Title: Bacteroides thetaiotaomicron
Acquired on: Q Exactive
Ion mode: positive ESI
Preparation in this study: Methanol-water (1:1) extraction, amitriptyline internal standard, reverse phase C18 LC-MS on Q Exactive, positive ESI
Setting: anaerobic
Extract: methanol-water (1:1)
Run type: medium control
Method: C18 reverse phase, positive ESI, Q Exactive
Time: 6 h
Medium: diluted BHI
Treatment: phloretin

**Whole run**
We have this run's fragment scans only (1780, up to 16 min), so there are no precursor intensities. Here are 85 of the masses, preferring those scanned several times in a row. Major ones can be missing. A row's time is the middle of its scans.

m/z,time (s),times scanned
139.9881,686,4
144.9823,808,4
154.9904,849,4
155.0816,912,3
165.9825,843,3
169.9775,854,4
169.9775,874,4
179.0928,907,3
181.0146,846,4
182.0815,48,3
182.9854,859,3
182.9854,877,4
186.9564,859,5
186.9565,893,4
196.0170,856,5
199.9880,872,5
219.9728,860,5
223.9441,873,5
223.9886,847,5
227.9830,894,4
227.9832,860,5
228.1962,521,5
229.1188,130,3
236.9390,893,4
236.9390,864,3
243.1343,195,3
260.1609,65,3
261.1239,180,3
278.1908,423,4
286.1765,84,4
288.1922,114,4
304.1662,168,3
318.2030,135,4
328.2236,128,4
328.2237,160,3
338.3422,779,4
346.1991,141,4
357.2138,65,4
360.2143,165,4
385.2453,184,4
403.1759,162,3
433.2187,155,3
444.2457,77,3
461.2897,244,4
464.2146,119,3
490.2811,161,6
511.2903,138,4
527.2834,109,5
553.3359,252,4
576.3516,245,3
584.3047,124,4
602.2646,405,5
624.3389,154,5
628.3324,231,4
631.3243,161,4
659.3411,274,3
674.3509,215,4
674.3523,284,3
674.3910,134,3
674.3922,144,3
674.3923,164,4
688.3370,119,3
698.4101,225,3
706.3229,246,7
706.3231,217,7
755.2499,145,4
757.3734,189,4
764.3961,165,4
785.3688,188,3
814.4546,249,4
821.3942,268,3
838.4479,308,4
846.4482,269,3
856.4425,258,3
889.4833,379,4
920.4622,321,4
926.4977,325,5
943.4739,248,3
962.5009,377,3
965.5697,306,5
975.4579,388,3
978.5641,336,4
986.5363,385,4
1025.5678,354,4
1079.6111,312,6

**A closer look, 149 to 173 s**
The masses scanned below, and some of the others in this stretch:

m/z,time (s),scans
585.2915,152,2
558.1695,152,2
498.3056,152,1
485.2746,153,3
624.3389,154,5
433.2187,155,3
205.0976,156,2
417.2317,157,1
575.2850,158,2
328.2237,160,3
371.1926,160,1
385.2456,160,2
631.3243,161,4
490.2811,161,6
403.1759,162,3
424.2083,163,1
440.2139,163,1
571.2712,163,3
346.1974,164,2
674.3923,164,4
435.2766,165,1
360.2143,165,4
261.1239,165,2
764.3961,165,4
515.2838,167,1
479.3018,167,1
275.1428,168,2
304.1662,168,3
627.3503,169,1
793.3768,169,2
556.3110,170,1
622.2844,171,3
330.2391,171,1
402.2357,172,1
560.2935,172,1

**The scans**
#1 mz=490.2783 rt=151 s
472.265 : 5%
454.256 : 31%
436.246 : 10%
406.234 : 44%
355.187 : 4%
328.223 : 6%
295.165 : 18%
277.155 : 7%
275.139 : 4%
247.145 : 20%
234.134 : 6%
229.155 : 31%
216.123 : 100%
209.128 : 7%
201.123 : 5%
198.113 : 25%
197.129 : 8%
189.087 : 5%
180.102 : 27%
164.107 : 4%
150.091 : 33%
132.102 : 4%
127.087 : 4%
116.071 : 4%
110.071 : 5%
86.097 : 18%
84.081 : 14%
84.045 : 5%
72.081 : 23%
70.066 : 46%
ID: Mass differences fit 2 H2O to 454.256. Low-mass fragments fit 150.091 C9H12NO+, 86.097 C5H12N+, 84.081 C5H10N+, 84.045 C4H6NO+, 72.081 C4H10N+, 70.066 C4H8N+.

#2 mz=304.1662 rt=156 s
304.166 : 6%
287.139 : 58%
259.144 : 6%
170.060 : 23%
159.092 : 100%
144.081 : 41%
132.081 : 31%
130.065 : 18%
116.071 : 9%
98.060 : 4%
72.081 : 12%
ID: Likely tryptophylvaline, CC(C)C(NC(=O)C(N)Cc1c[nH]c2ccccc12)C(=O)O or a close isomer (C16H21N3O3, [M+H]+). Class: Carboxylic acids and derivatives.
Peaks: 304.166 C16H22N3O3+ precursor; 287.139 C16H19N2O3+; 259.144 C15H19N2O2+; 170.060 C11H8NO+; 159.092 C10H11N2+; 144.081 C10H10N+; 132.081 C9H10N+; 130.065 C9H8N+; 116.071 C5H10NO2+; 98.060 C5H8NO+; 72.081 C4H10N+

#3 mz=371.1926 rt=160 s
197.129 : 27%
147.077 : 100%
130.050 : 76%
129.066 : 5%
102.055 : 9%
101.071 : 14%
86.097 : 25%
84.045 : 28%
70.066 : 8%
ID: Ion C16H27N4O6+, likely [M+H]+ of C16H26N4O6; structure open. Class: Carboxylic acids and derivatives.
Peaks: 197.129 C10H17N2O2+; 147.077 C5H11N2O3+; 130.050 C5H8NO3+; 129.066 C5H9N2O2+; 102.055 C4H8NO2+; 101.071 C4H9N2O+; 86.097 C5H12N+; 84.045 C4H6NO+; 70.066 C4H8N+
Chance of each structure for C16H26N4O6 [M+H]+: CC(C)CC(NC(=O)C1CCC(=O)N1)C(=O)NC(CCC(N)=O)C(=O)O (in silico) 0.07; CCC(C)C(NC(=O)C1CCC(=O)N1)C(=O)NC(CCC(N)=O)C(=O)O (in silico) 0.05; other 0.88

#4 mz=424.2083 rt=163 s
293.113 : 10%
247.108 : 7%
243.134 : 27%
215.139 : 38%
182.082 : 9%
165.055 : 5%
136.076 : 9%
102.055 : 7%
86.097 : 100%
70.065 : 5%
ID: [M+H]+ of C20H29N3O7; a weak lead is Glu-Leu-Tyr, CC(C)CC(NC(=O)C(N)CCC(=O)O)C(=O)NC(Cc1ccc(O)cc1)C(=O)O or something close to it.
Peaks: 293.113 C14H17N2O5+; 247.108 C13H15N2O3+; 243.134 C11H19N2O4+; 215.139 C10H19N2O3+; 182.082 C9H12NO3+; 165.055 C9H9O3+; 136.076 C8H10NO+; 102.055 C4H8NO2+; 86.097 C5H12N+; 70.065 C4H8N+
Chance of each structure for C20H29N3O7 [M+H]+: Glu-Leu-Tyr, CC(C)CC(NC(=O)C(N)CCC(=O)O)C(=O)NC(Cc1ccc(O)cc1)C(=O)O 0.07; Leu-Glu-Tyr, CC(C)CC(N)C(=O)NC(CCC(=O)O)C(=O)NC(Cc1ccc(O)cc1)C(=O)O 0.05; Glu-Ile-Tyr, CCC(C)C(NC(=O)C(N)CCC(=O)O)C(=O)NC(Cc1ccc(O)cc1)C(=O)O 0.04; Ile-Glu-Tyr, CCC(C)C(N)C(=O)NC(CCC(=O)O)C(=O)NC(Cc1ccc(O)cc1)C(=O)O 0.03; other 0.81

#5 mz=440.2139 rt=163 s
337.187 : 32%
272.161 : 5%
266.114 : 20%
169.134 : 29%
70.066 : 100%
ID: Ion C19H30N5O7+, likely [M+H]+ of C19H29N5O7; structure open. This scan alone may not settle the call.
Peaks: 337.187 C16H25N4O4+; 272.161 C12H22N3O4+; 266.114 C12H16N3O4+; 169.134 C9H17N2O+; 70.066 C4H8N+
Chance of each structure for C19H29N5O7 [M+H]+: CC(C)C(NC(=O)C1CCCN1C(=O)CNC(=O)C1CCC(=O)N1)C(=O)NCC(=O)O (in silico) 0.18; other 0.82

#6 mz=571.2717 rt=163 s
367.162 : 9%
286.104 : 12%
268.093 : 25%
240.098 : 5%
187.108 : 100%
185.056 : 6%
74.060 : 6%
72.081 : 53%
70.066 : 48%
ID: Tentative composition C24H39N6O10+.
Peaks: 286.104 C11H16N3O6+; 268.093 C11H14N3O5+; 240.098 C10H14N3O4+; 187.108 C8H15N2O3+; 185.056 C7H9N2O4+; 74.060 C3H8NO+; 72.081 C4H10N+; 70.066 C4H8N+

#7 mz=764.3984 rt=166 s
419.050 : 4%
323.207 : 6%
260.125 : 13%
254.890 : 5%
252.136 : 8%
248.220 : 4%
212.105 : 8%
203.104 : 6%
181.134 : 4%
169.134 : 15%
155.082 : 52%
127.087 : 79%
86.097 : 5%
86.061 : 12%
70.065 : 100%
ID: Tentative composition C34H54N9O11+.
Peaks: 248.220 C9H26N7O+; 181.134 C10H17N2O+; 169.134 C9H17N2O+; 155.082 C7H11N2O2+; 127.087 C6H11N2O+; 86.097 C5H12N+; 86.061 C4H8NO+; 70.065 C4H8N+

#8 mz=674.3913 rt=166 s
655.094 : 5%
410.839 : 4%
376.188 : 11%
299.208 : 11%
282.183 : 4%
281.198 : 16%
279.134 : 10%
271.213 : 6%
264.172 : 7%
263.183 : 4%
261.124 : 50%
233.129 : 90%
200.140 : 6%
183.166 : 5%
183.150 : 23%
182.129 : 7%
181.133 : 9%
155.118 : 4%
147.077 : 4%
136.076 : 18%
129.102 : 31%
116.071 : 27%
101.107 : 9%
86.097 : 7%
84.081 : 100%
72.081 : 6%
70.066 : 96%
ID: Tentative composition C33H52N7O8+.
Peaks: 376.188 C19H26N3O5+; 299.208 C14H27N4O3+; 281.198 C14H25N4O2+; 279.134 C14H19N2O4+; 271.213 C13H27N4O2+; 263.183 C9H23N6O3+; 261.124 C14H17N2O3+; 233.129 C13H17N2O2+; 200.140 C9H18N3O2+; 183.150 C10H19N2O+; 182.129 C9H16N3O+; 181.133 C10H17N2O+; 155.118 C8H15N2O+; 147.077 C5H11N2O3+; 136.076 C8H10NO+; 129.102 C6H13N2O+; 116.071 C5H10NO2+; 101.107 C5H13N2+; 86.097 C5H12N+; 84.081 C5H10N+; 72.081 C4H10N+; 70.066 C4H8N+
Chance of each structure for C33H51N7O8 [M+H]+: CC(NC(=O)C(N)CCCCN)C(=O)NC(C(=O)N1CCCC1C(=O)NC(Cc1ccc(O)cc1)C(=O)N1CCCC1C(=O)O)C(C)C (in silico) 0.13; other 0.87

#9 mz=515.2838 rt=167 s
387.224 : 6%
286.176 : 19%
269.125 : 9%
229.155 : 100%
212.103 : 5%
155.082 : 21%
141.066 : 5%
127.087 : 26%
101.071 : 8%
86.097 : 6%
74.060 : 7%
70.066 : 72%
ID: Tentative composition C22H39N6O8+.
Peaks: 387.224 C17H31N4O6+; 286.176 C13H24N3O4+; 269.125 C11H17N4O4+; 229.155 C11H21N2O3+; 212.103 C9H14N3O3+; 155.082 C7H11N2O2+; 141.066 C6H9N2O2+; 127.087 C6H11N2O+; 101.071 C4H9N2O+; 86.097 C5H12N+; 74.060 C3H8NO+; 70.066 C4H8N+

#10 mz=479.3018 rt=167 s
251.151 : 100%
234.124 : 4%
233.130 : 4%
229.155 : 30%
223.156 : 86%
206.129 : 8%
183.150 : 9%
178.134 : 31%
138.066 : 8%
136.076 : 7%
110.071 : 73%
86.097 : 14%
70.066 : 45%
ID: Low-mass fragments fit 138.066 C6H8N3O+, 136.076 C8H10NO+, 110.071 C5H8N3+, 86.097 C5H12N+, 70.066 C4H8N+.

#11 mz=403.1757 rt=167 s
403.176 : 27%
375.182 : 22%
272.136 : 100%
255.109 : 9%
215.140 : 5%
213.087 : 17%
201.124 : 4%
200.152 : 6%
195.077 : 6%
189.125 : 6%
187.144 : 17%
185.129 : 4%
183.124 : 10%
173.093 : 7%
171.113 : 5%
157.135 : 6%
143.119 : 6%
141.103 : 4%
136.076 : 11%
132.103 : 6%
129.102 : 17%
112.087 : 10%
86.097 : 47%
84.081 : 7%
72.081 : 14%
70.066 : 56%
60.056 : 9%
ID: Tentative composition C15H27N6O5S+.
Peaks: 403.176 C15H27N6O5S+ precursor; 375.182 C14H27N6O4S+; 272.136 C10H18N5O4+; 255.109 C10H15N4O4+; 215.140 C10H19N2O3+; 213.087 C9H13N2O4+; 201.124 C9H17N2O3+; 195.077 C9H11N2O3+; 187.144 C9H19N2O2+; 185.129 C9H17N2O2+; 183.124 C8H15N4O+; 173.093 C7H13N2O3+; 171.113 C8H15N2O2+; 143.119 C7H15N2O+; 141.103 C7H13N2O+; 136.076 C8H10NO+; 132.103 C6H14NO2+; 129.102 C6H13N2O+; 112.087 C5H10N3+; 86.097 C5H12N+; 84.081 C5H10N+; 72.081 C4H10N+; 70.066 C4H8N+
Chance of each structure for C15H28N6O6S [M+H-H2O]+: Arg-Asp-Met, CSCCC(NC(=O)C(CC(=O)O)NC(=O)C(N)CCCN=C(N)N)C(=O)O 0.47; other 0.53

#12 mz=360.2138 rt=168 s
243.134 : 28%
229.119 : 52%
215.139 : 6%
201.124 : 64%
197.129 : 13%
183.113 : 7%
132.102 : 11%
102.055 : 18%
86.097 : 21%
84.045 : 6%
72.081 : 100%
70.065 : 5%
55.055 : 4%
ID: Ion C16H30N3O6+, likely [M+H]+ of C16H29N3O6; structure open.
Peaks: 243.134 C11H19N2O4+; 229.119 C10H17N2O4+; 215.139 C10H19N2O3+; 201.124 C9H17N2O3+; 197.129 C10H17N2O2+; 183.113 C9H15N2O2+; 132.102 C6H14NO2+; 102.055 C4H8NO2+; 86.097 C5H12N+; 84.045 C4H6NO+; 72.081 C4H10N+; 70.065 C4H8N+; 55.055 C4H7+
Chance of each structure for C16H29N3O6 [M+H]+: Val-Glu-Ile, CCC(C)C(NC(=O)C(CCC(=O)O)NC(=O)C(N)C(C)C)C(=O)O 0.07; Glu-Val-Ile, CCC(C)C(NC(=O)C(NC(=O)C(N)CCC(=O)O)C(C)C)C(=O)O 0.03; other 0.90

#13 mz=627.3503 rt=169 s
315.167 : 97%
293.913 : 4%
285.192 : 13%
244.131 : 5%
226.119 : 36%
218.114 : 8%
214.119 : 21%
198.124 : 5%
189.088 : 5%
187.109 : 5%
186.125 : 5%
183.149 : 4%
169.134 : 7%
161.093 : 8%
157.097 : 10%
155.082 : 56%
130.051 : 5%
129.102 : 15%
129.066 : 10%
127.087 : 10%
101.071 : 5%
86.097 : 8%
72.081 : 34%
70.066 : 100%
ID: Low-mass fragments fit 169.134 C9H17N2O+, 161.093 C6H13N2O3+, 157.097 C7H13N2O2+, 155.082 C7H11N2O2+, 129.102 C6H13N2O+, 129.066 C5H9N2O2+, 127.087 C6H11N2O+, 101.071 C4H9N2O+, 86.097 C5H12N+, 72.081 C4H10N+, 70.066 C4H8N+.

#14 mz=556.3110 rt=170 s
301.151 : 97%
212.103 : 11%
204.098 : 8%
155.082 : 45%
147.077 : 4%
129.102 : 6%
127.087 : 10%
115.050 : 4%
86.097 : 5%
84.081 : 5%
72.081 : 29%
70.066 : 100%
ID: Tentative composition C24H42N7O8+. This ion alone may not settle the call.
Peaks: 301.151 C12H21N4O5+; 212.103 C9H14N3O3+; 204.098 C7H14N3O4+; 155.082 C7H11N2O2+; 147.077 C5H11N2O3+; 129.102 C6H13N2O+; 127.087 C6H11N2O+; 115.050 C4H7N2O2+; 86.097 C5H12N+; 84.081 C5H10N+; 72.081 C4H10N+; 70.066 C4H8N+

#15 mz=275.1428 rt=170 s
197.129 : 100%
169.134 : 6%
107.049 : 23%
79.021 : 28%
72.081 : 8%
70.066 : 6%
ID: Tentative composition C12H23N2O3S+. The call may need more than this one scan.
Peaks: 197.129 C10H17N2O2+; 169.134 C9H17N2O+; 107.049 C7H7O+; 79.021 C2H7OS+; 72.081 C4H10N+; 70.066 C4H8N+
Chance of each structure for C12H22N2O3S [M+H]+: CCCCCCC1NC(C(=O)NCC(=O)O)CS1 (in silico) 0.12; other 0.88

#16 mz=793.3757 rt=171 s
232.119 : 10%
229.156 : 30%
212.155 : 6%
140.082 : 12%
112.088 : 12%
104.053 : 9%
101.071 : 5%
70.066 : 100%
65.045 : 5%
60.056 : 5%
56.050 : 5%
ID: Tentative composition C32H57N8O13S+.
Peaks: 229.156 C11H21N2O3+; 140.082 C6H10N3O+; 112.088 C5H10N3+; 104.053 C4H10NS+; 101.071 C4H9N2O+; 70.066 C4H8N+; 56.050 C3H6N+

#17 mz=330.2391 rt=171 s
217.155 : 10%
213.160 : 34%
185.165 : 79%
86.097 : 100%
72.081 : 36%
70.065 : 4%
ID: Ion C16H32N3O4+, likely [M+H]+ of C16H31N3O4; structure open.
Peaks: 217.155 C10H21N2O3+; 213.160 C11H21N2O2+; 185.165 C10H21N2O+; 86.097 C5H12N+; 72.081 C4H10N+; 70.065 C4H8N+
Chance of each structure for C16H31N3O4 [M+H]+: Leu-Val-Val, CC(C)CC(N)C(=O)NC(C(=O)NC(C(=O)O)C(C)C)C(C)C 0.11; Ile-Val-Val, CCC(C)C(N)C(=O)NC(C(=O)NC(C(=O)O)C(C)C)C(C)C 0.05; Val-Ile-Val, CCC(C)C(NC(=O)C(N)C(C)C)C(=O)NC(C(=O)O)C(C)C 0.05; Val-Leu-Val, CC(C)CC(NC(=O)C(N)C(C)C)C(=O)NC(C(=O)O)C(C)C 0.03; other 0.76

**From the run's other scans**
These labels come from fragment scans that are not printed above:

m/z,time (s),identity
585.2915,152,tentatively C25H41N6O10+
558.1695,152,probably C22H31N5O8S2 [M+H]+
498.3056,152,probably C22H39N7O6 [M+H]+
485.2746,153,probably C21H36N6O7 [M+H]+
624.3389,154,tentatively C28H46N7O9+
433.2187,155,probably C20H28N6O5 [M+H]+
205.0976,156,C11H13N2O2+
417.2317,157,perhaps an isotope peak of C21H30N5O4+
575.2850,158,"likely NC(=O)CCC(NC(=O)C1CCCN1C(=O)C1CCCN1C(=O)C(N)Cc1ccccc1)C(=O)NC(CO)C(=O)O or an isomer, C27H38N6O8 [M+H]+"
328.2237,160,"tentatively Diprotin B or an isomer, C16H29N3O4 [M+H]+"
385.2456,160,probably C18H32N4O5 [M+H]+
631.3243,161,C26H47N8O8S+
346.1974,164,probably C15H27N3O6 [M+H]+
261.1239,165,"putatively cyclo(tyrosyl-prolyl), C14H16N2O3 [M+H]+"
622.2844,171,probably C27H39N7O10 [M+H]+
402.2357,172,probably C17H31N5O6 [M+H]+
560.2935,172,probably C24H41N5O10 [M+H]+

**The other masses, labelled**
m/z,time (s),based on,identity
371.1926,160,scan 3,probably C16H26N4O6 [M+H]+
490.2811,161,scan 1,not assigned
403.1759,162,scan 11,tentatively C15H27N6O5S+
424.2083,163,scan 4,"tentatively Glu-Leu-Tyr or an isomer, C20H29N3O7 [M+H]+"
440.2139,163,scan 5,probably C19H29N5O7 [M+H]+
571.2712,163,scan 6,tentatively C24H39N6O10+
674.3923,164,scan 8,tentatively C33H52N7O8+
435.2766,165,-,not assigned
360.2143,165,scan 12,probably C16H29N3O6 [M+H]+
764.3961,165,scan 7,tentatively C34H54N9O11+
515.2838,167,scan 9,tentatively C22H39N6O8+
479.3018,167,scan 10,not assigned
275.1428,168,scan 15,tentatively C12H23N2O3S+
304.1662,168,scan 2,"likely tryptophylvaline or an isomer, C16H21N3O3 [M+H]+"
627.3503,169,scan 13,not assigned
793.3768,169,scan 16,tentatively C32H57N8O13S+
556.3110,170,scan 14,tentatively C24H42N7O8+
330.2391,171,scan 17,probably C16H31N3O4 [M+H]+